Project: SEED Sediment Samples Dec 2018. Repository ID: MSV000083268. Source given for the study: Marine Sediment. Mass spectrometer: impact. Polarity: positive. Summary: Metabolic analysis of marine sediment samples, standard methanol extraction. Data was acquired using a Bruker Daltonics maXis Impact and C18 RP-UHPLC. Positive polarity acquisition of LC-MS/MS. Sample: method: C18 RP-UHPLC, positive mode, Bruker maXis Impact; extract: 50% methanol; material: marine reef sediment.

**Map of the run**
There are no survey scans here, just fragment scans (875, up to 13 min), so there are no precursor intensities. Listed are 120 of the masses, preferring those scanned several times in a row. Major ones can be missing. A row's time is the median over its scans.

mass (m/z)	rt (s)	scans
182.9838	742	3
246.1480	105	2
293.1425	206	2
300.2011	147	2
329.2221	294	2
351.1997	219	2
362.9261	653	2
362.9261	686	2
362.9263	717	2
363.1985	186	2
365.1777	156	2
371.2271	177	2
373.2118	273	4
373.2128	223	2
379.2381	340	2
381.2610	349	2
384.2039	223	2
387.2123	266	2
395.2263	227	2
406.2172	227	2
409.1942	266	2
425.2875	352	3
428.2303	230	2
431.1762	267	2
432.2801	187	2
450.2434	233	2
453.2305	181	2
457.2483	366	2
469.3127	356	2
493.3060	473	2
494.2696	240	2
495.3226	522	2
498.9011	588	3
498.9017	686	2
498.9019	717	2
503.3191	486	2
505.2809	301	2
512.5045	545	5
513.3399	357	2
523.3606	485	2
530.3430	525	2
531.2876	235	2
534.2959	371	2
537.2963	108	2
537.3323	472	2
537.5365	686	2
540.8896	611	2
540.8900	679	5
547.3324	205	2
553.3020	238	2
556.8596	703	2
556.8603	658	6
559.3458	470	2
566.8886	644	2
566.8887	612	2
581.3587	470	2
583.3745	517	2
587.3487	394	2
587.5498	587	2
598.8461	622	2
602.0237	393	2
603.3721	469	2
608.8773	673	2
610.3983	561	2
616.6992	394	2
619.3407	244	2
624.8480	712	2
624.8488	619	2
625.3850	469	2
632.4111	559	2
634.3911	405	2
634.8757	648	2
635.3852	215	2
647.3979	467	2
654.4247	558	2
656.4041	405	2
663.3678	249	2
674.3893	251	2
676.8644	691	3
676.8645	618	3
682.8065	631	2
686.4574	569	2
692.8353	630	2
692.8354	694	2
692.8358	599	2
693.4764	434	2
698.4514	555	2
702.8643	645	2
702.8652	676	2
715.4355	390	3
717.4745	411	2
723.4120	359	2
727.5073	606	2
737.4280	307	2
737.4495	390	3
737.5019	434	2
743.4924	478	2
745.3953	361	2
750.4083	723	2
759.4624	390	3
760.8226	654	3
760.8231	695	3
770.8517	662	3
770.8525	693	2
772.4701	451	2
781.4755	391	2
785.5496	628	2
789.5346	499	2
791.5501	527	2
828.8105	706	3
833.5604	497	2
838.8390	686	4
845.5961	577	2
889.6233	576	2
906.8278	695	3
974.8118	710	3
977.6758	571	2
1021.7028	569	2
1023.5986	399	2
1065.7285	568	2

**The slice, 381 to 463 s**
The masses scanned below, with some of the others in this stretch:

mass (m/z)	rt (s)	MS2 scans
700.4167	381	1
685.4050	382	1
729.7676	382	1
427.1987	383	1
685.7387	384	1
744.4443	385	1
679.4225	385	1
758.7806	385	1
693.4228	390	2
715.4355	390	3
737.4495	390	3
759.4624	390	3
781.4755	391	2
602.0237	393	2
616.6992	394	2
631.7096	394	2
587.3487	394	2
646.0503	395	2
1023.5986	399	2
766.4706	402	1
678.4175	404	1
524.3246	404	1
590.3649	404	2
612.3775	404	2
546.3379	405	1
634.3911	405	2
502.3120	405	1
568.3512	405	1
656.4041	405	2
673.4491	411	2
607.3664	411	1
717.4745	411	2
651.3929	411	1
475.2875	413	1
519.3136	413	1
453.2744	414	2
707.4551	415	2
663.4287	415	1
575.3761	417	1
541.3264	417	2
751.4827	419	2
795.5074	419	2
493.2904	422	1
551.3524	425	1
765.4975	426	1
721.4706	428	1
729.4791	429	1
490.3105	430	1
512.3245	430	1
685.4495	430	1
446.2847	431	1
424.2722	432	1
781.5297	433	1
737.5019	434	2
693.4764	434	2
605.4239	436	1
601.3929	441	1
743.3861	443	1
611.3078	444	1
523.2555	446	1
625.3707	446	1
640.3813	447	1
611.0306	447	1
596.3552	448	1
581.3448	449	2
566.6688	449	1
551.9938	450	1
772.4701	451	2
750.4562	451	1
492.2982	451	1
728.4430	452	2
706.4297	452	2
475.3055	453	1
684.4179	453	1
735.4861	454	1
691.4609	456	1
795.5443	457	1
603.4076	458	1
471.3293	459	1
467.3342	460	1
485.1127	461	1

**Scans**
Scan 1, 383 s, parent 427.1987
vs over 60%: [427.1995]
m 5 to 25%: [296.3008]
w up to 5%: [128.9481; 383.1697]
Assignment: The ion is C25H28N2NaO3+. This ion alone may not settle the call.

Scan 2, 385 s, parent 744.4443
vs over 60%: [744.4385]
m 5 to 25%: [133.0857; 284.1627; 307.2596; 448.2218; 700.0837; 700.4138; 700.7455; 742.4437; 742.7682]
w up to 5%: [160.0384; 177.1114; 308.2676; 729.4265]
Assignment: Low-mass fragments fit 133.0857 C6H13O3+. Commonly read as 133.0857 (polyethylene glycol unit), though other structures fit. Formula: undetermined. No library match.

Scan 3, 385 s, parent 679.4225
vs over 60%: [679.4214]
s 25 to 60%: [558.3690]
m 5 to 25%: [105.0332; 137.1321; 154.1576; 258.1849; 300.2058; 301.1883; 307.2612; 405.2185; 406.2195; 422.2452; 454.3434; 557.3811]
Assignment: Likely formula C42H54N4O4 ([M+H]+, ion C42H55N4O4+). (p = 0.77)

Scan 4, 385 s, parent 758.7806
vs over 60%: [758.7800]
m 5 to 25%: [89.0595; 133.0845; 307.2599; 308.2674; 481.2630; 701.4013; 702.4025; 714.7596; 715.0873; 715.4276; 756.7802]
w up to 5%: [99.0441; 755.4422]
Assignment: Low-mass fragments fit 99.0441 C5H7O2+, 89.0595 C4H9O2+. Commonly read as 89.0595 (polyethylene glycol unit), though other structures fit. Formula: undetermined. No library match.

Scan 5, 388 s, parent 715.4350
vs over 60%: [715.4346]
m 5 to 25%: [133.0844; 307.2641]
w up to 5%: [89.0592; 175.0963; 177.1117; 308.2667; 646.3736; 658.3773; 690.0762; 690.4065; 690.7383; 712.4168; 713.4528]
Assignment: Low-mass fragments fit 89.0592 C4H9O2+. Commonly read as 89.0592 (polyethylene glycol unit), though other structures fit. Formula: undetermined. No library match.

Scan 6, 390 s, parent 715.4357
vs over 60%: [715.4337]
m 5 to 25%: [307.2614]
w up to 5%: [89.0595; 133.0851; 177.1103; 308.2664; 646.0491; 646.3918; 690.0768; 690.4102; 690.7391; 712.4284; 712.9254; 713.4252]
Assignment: Low-mass fragments fit 89.0595 C4H9O2+. Commonly read as 89.0595 (polyethylene glycol unit), though other structures fit. Formula: undetermined. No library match.

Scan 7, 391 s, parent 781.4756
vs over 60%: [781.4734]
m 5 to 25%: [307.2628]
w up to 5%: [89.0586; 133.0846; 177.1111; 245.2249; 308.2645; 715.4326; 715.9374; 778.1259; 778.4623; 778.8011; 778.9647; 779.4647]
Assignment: Best ion formula, uncertain: C42H69O13+. A better scan would help confirm this. (p = 0.62).
Structure candidates for C42H68O13 [M+H]+, most likely first:
Saikosaponin A, CC1OC(OC2CCC3(C)C(CCC4(C)C3C=CC35OCC6(CCC(C)(C)CC63)C(O)CC45C)C2(C)CO)C(O)C(OC2OC(CO)C(O)C(O)C2O)C1O 0.29
not listed 0.71

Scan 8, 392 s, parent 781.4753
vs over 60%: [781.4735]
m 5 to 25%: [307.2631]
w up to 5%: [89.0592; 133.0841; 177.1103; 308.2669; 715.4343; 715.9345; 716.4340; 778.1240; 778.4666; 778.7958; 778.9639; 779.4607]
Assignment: Best ion formula, uncertain: C42H69O13+. A better scan would help confirm this.

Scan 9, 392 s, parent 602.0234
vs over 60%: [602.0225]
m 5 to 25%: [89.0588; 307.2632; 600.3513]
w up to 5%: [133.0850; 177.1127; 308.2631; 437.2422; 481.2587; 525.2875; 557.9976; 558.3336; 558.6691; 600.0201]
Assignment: Formula: undetermined. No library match.

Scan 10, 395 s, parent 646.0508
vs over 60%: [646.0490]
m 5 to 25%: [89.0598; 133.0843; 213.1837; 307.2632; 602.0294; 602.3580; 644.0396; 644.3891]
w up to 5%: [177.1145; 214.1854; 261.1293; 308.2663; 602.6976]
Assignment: Low-mass fragments fit 89.0598 C4H9O2+. Commonly read as 89.0598 (polyethylene glycol unit), though other structures fit. Formula: undetermined. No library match.

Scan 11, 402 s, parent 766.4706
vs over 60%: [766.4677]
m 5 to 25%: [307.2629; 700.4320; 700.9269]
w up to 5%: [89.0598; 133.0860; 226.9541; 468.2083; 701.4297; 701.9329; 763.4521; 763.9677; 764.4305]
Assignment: Low-mass fragments fit 133.0860 C6H13O3+, 89.0598 C4H9O2+. Commonly read as 133.0860 (polyethylene glycol unit), 89.0598 (polyethylene glycol unit), though other structures fit. Formula: undetermined. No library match.

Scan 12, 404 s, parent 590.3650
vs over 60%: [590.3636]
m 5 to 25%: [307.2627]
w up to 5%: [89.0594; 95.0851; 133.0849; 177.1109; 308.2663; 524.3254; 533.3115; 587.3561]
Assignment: Low-mass fragments fit 95.0851 C7H11+, 89.0594 C4H9O2+. Formula: undetermined. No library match.

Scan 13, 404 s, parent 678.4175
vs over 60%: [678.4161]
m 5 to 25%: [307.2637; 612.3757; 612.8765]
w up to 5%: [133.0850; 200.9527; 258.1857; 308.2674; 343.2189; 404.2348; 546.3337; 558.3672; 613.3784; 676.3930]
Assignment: Formula: undetermined. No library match.

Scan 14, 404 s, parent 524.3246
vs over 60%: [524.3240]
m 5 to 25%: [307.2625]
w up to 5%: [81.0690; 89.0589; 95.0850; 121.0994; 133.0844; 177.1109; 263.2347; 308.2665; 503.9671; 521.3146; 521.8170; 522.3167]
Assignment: Low-mass fragments fit 95.0850 C7H11+. Formula: undetermined. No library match.

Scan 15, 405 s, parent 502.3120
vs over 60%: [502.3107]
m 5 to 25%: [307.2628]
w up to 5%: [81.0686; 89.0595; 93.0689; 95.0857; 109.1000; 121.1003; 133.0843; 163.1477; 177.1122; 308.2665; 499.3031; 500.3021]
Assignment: Low-mass fragments fit 163.1477 C12H19+, 95.0857 C7H11+, 89.0595 C4H9O2+. Commonly read as 89.0595 (polyethylene glycol unit), though other structures fit. Formula: undetermined. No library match.

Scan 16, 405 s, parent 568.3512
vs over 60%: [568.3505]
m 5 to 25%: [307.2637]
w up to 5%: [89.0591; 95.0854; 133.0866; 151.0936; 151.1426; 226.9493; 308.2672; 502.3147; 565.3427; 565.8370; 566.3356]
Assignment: Low-mass fragments fit 95.0854 C7H11+, 89.0591 C4H9O2+. Formula: undetermined. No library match.

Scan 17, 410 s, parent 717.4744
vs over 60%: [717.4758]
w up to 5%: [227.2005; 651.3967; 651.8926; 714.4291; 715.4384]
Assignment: Best ion formula, uncertain: C44H66N2O4P+. A better scan would help confirm this.

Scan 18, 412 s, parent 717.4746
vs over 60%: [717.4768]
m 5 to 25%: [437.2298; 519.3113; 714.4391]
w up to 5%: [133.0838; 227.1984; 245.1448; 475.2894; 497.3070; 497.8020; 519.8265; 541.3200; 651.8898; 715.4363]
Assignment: Best ion formula, uncertain: C44H66N2O4P+. A better scan would help confirm this.

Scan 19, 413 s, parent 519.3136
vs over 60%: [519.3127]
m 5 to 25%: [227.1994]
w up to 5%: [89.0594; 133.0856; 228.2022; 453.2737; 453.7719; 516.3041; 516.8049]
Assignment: Candidate ion formulas, none certain: C30H47O5S+ 0.13. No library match.

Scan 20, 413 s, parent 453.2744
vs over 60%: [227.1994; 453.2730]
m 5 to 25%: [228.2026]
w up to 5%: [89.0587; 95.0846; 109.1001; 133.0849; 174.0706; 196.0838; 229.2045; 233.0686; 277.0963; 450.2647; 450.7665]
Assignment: Tentatively Repaglinide, CCOc1cc(CC(=O)NC(CC(C)C)c2ccccc2N2CCCCC2)ccc1C(=O)O (C27H36N2O4, [M+H]+). A better scan would help confirm this. (p = 0.56).
Structure candidates for C27H36N2O4 [M+H]+, most likely first:
Repaglinide, CCOc1cc(CC(=O)NC(CC(C)C)c2ccccc2N2CCCCC2)ccc1C(=O)O 0.56
not listed 0.44

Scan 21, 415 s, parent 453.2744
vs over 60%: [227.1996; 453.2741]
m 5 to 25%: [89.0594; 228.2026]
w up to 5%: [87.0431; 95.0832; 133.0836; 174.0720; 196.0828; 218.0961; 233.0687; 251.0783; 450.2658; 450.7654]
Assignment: Tentatively Repaglinide, CCOc1cc(CC(=O)NC(CC(C)C)c2ccccc2N2CCCCC2)ccc1C(=O)O (C27H36N2O4, [M+H]+). A better scan would help confirm this. (p = 0.56).
Structure candidates for C27H36N2O4 [M+H]+, most likely first:
Repaglinide, CCOc1cc(CC(=O)NC(CC(C)C)c2ccccc2N2CCCCC2)ccc1C(=O)O 0.56
not listed 0.44

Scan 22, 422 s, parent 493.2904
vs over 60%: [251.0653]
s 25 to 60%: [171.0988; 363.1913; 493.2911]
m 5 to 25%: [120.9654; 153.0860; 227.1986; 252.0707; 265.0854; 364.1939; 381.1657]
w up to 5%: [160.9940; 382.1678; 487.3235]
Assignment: Likely formula C22H47O8P ([M+Na]+, ion C22H47NaO8P+). (p = 0.82)

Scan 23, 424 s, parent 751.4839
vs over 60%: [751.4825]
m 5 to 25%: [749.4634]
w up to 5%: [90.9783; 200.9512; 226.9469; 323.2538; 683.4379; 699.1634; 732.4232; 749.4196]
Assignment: Best ion formula, uncertain: C36H72NaO14+. A better scan would help confirm this.

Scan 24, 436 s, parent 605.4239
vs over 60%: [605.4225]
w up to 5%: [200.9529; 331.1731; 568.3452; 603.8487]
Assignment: Best ion formula, uncertain: C30H62NaO10+. This ion alone may not settle the call.

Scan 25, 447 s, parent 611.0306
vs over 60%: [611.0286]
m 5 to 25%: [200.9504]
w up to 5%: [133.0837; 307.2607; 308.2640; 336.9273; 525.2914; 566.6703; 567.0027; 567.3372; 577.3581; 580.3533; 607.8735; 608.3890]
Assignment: Reads as inorganic or metal-containing ion. A better scan would help confirm this. (p = 0.78)

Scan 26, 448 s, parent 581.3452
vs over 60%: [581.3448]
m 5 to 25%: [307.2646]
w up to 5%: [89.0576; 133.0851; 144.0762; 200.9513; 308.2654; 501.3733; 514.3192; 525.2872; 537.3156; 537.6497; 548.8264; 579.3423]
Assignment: Best ion formula, uncertain: C33H50NaO7+. A better scan would help confirm this.

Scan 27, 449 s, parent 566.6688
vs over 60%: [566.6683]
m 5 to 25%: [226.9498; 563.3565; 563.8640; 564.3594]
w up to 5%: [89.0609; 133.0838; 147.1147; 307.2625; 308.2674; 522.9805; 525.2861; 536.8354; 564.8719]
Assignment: Reads as inorganic or metal-containing ion. A better scan would help confirm this. (p = 0.77)

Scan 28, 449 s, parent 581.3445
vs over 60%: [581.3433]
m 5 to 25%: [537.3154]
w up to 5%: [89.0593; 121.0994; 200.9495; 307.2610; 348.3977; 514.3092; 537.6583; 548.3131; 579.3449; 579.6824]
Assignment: Best ion formula, uncertain: C33H50NaO7+. A better scan would help confirm this.

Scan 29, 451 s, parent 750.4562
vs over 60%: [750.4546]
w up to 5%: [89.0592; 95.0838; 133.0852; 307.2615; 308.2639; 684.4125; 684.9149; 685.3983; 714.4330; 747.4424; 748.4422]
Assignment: Precursor loses 2 H2O to 714.4330. Low-mass fragments fit 89.0592 C4H9O2+. Commonly read as 89.0592 (polyethylene glycol unit), though other structures fit. Formula: undetermined. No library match.

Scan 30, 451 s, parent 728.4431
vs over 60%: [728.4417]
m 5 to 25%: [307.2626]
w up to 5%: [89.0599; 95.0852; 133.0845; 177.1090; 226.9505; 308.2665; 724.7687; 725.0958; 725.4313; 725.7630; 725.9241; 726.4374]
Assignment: Low-mass fragments fit 95.0852 C7H11+, 89.0599 C4H9O2+. Formula: undetermined. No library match.

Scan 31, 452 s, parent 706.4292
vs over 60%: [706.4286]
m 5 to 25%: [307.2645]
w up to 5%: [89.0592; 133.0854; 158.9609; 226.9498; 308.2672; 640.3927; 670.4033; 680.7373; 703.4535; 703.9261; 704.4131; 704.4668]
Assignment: Low-mass fragments fit 133.0854 C6H13O3+, 89.0592 C4H9O2+. Commonly read as 133.0854 (polyethylene glycol unit), 89.0592 (polyethylene glycol unit), though other structures fit. Formula: undetermined. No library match.

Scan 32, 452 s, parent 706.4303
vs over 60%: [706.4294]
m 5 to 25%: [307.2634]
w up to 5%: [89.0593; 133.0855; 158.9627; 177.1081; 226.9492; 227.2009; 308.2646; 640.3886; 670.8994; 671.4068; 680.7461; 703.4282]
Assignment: Low-mass fragments fit 133.0855 C6H13O3+, 89.0593 C4H9O2+. Commonly read as 133.0855 (polyethylene glycol unit), 89.0593 (polyethylene glycol unit), though other structures fit. Formula: undetermined. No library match.

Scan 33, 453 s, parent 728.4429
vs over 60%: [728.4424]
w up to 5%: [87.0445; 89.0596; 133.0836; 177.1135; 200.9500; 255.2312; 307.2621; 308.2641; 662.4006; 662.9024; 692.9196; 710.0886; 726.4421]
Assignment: Low-mass fragments fit 89.0596 C4H9O2+, 87.0445 C4H7O2+. Commonly read as 89.0596 (polyethylene glycol unit), though other structures fit. Formula: undetermined. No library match.

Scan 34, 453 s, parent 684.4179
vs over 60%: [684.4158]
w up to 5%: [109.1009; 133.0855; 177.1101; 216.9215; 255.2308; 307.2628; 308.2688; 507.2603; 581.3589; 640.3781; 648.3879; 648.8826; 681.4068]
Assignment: Low-mass fragments fit 133.0855 C6H13O3+, 109.1009 C8H13+. Commonly read as 133.0855 (polyethylene glycol unit), though other structures fit. Formula: undetermined. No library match.

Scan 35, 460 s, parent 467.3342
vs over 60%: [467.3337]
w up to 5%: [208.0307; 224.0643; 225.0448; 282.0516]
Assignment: Reads as siloxane background ion. A better scan would help confirm this. (p = 0.93)

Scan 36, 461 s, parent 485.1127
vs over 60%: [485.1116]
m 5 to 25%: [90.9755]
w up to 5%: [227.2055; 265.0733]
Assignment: Best ion formula, uncertain: C23H21F3N2NaO3S+. This ion alone may not settle the call. (p = 0.90)

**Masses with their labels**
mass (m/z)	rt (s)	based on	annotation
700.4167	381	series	probably an ethoxylated polymer, in a series with steps of C2H4O
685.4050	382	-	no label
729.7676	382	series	probably an ethoxylated polymer, in a series with steps of C2H4O
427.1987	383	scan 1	probably C25H28N2NaO3+
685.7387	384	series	probably an ethoxylated polymer, in a series with steps of C2H4O
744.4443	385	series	probably an ethoxylated polymer, in a series with steps of C2H4O
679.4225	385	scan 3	probably C42H54N4O4 [M+H]+
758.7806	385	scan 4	no label
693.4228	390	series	probably an ethoxylated polymer, in a series with steps of C2H4O
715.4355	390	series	probably an ethoxylated polymer, in a series with steps of C2H4O
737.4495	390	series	probably an ethoxylated polymer, in a series with steps of C2H4O
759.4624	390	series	probably an ethoxylated polymer, in a series with steps of C2H4O
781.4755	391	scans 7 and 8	tentatively C42H69O13+, in a PEG-type series, so probably a contaminant
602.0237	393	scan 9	no label
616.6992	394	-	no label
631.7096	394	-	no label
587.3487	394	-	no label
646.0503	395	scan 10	no label
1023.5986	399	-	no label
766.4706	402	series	probably an ethoxylated polymer, in a series with steps of C2H4O
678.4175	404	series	probably an ethoxylated polymer, in a series with steps of C2H4O
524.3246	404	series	probably an ethoxylated polymer, in a series with steps of C2H4O
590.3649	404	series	probably an ethoxylated polymer, in a series with steps of C2H4O
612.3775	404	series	probably an ethoxylated polymer, in a series with steps of C2H4O
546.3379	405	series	probably an ethoxylated polymer, in a series with steps of C2H4O
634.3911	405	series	probably an ethoxylated polymer, in a series with steps of C2H4O
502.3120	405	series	probably an ethoxylated polymer, in a series with steps of C2H4O
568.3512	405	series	probably an ethoxylated polymer, in a series with steps of C2H4O
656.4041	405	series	probably an ethoxylated polymer, in a series with steps of C2H4O
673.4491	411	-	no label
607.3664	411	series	probably an ethoxylated polymer, in a series with steps of C2H4O
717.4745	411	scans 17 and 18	tentatively C44H66N2O4P+
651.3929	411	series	probably an ethoxylated polymer, in a series with steps of C2H4O
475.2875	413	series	probably an ethoxylated polymer, in a series with steps of C2H4O
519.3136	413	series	probably an ethoxylated polymer, in a series with steps of C2H4O
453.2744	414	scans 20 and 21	tentatively Repaglinide, C27H36N2O4 [M+H]+
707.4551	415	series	probably an ethoxylated polymer, in a series with steps of C2H4O
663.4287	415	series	probably an ethoxylated polymer, in a series with steps of C2H4O
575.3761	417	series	probably an ethoxylated polymer, in a series with steps of C2H4O
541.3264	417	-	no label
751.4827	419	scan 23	tentatively C36H72NaO14+, in a PEG-type series, so probably a contaminant
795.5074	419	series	probably an ethoxylated polymer, in a series with steps of C2H4O
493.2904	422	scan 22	probably C22H47O8P [M+Na]+
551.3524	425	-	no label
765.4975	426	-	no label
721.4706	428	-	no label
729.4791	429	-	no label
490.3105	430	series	probably an ethoxylated polymer, in a series with steps of C2H4O
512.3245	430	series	probably an ethoxylated polymer, in a series with steps of C2H4O
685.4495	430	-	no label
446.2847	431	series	probably an ethoxylated polymer, in a series with steps of C2H4O
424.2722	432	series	probably an ethoxylated polymer, in a series with steps of C2H4O
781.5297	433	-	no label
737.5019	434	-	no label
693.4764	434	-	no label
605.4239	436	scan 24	tentatively C30H62NaO10+
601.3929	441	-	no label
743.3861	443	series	probably an ethoxylated polymer, in a series with steps of C2H4O
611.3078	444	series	probably an ethoxylated polymer, in a series with steps of C2H4O
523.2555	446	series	probably an ethoxylated polymer, in a series with steps of C2H4O
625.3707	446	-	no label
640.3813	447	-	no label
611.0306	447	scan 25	probably an inorganic or metal-containing ion
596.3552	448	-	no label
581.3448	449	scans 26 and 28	tentatively C33H50NaO7+
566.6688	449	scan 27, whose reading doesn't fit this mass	no label
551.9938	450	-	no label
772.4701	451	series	probably an ethoxylated polymer, in a series with steps of C2H4O
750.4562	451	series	probably an ethoxylated polymer, in a series with steps of C2H4O
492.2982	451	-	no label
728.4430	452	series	probably an ethoxylated polymer, in a series with steps of C2H4O
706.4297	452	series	probably an ethoxylated polymer, in a series with steps of C2H4O
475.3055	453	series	probably an ethoxylated polymer, in a series with steps of C2H4O
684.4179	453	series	probably an ethoxylated polymer, in a series with steps of C2H4O
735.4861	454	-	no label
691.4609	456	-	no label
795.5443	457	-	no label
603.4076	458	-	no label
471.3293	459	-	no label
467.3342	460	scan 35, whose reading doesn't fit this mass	no label
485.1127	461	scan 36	tentatively C23H21F3N2NaO3S+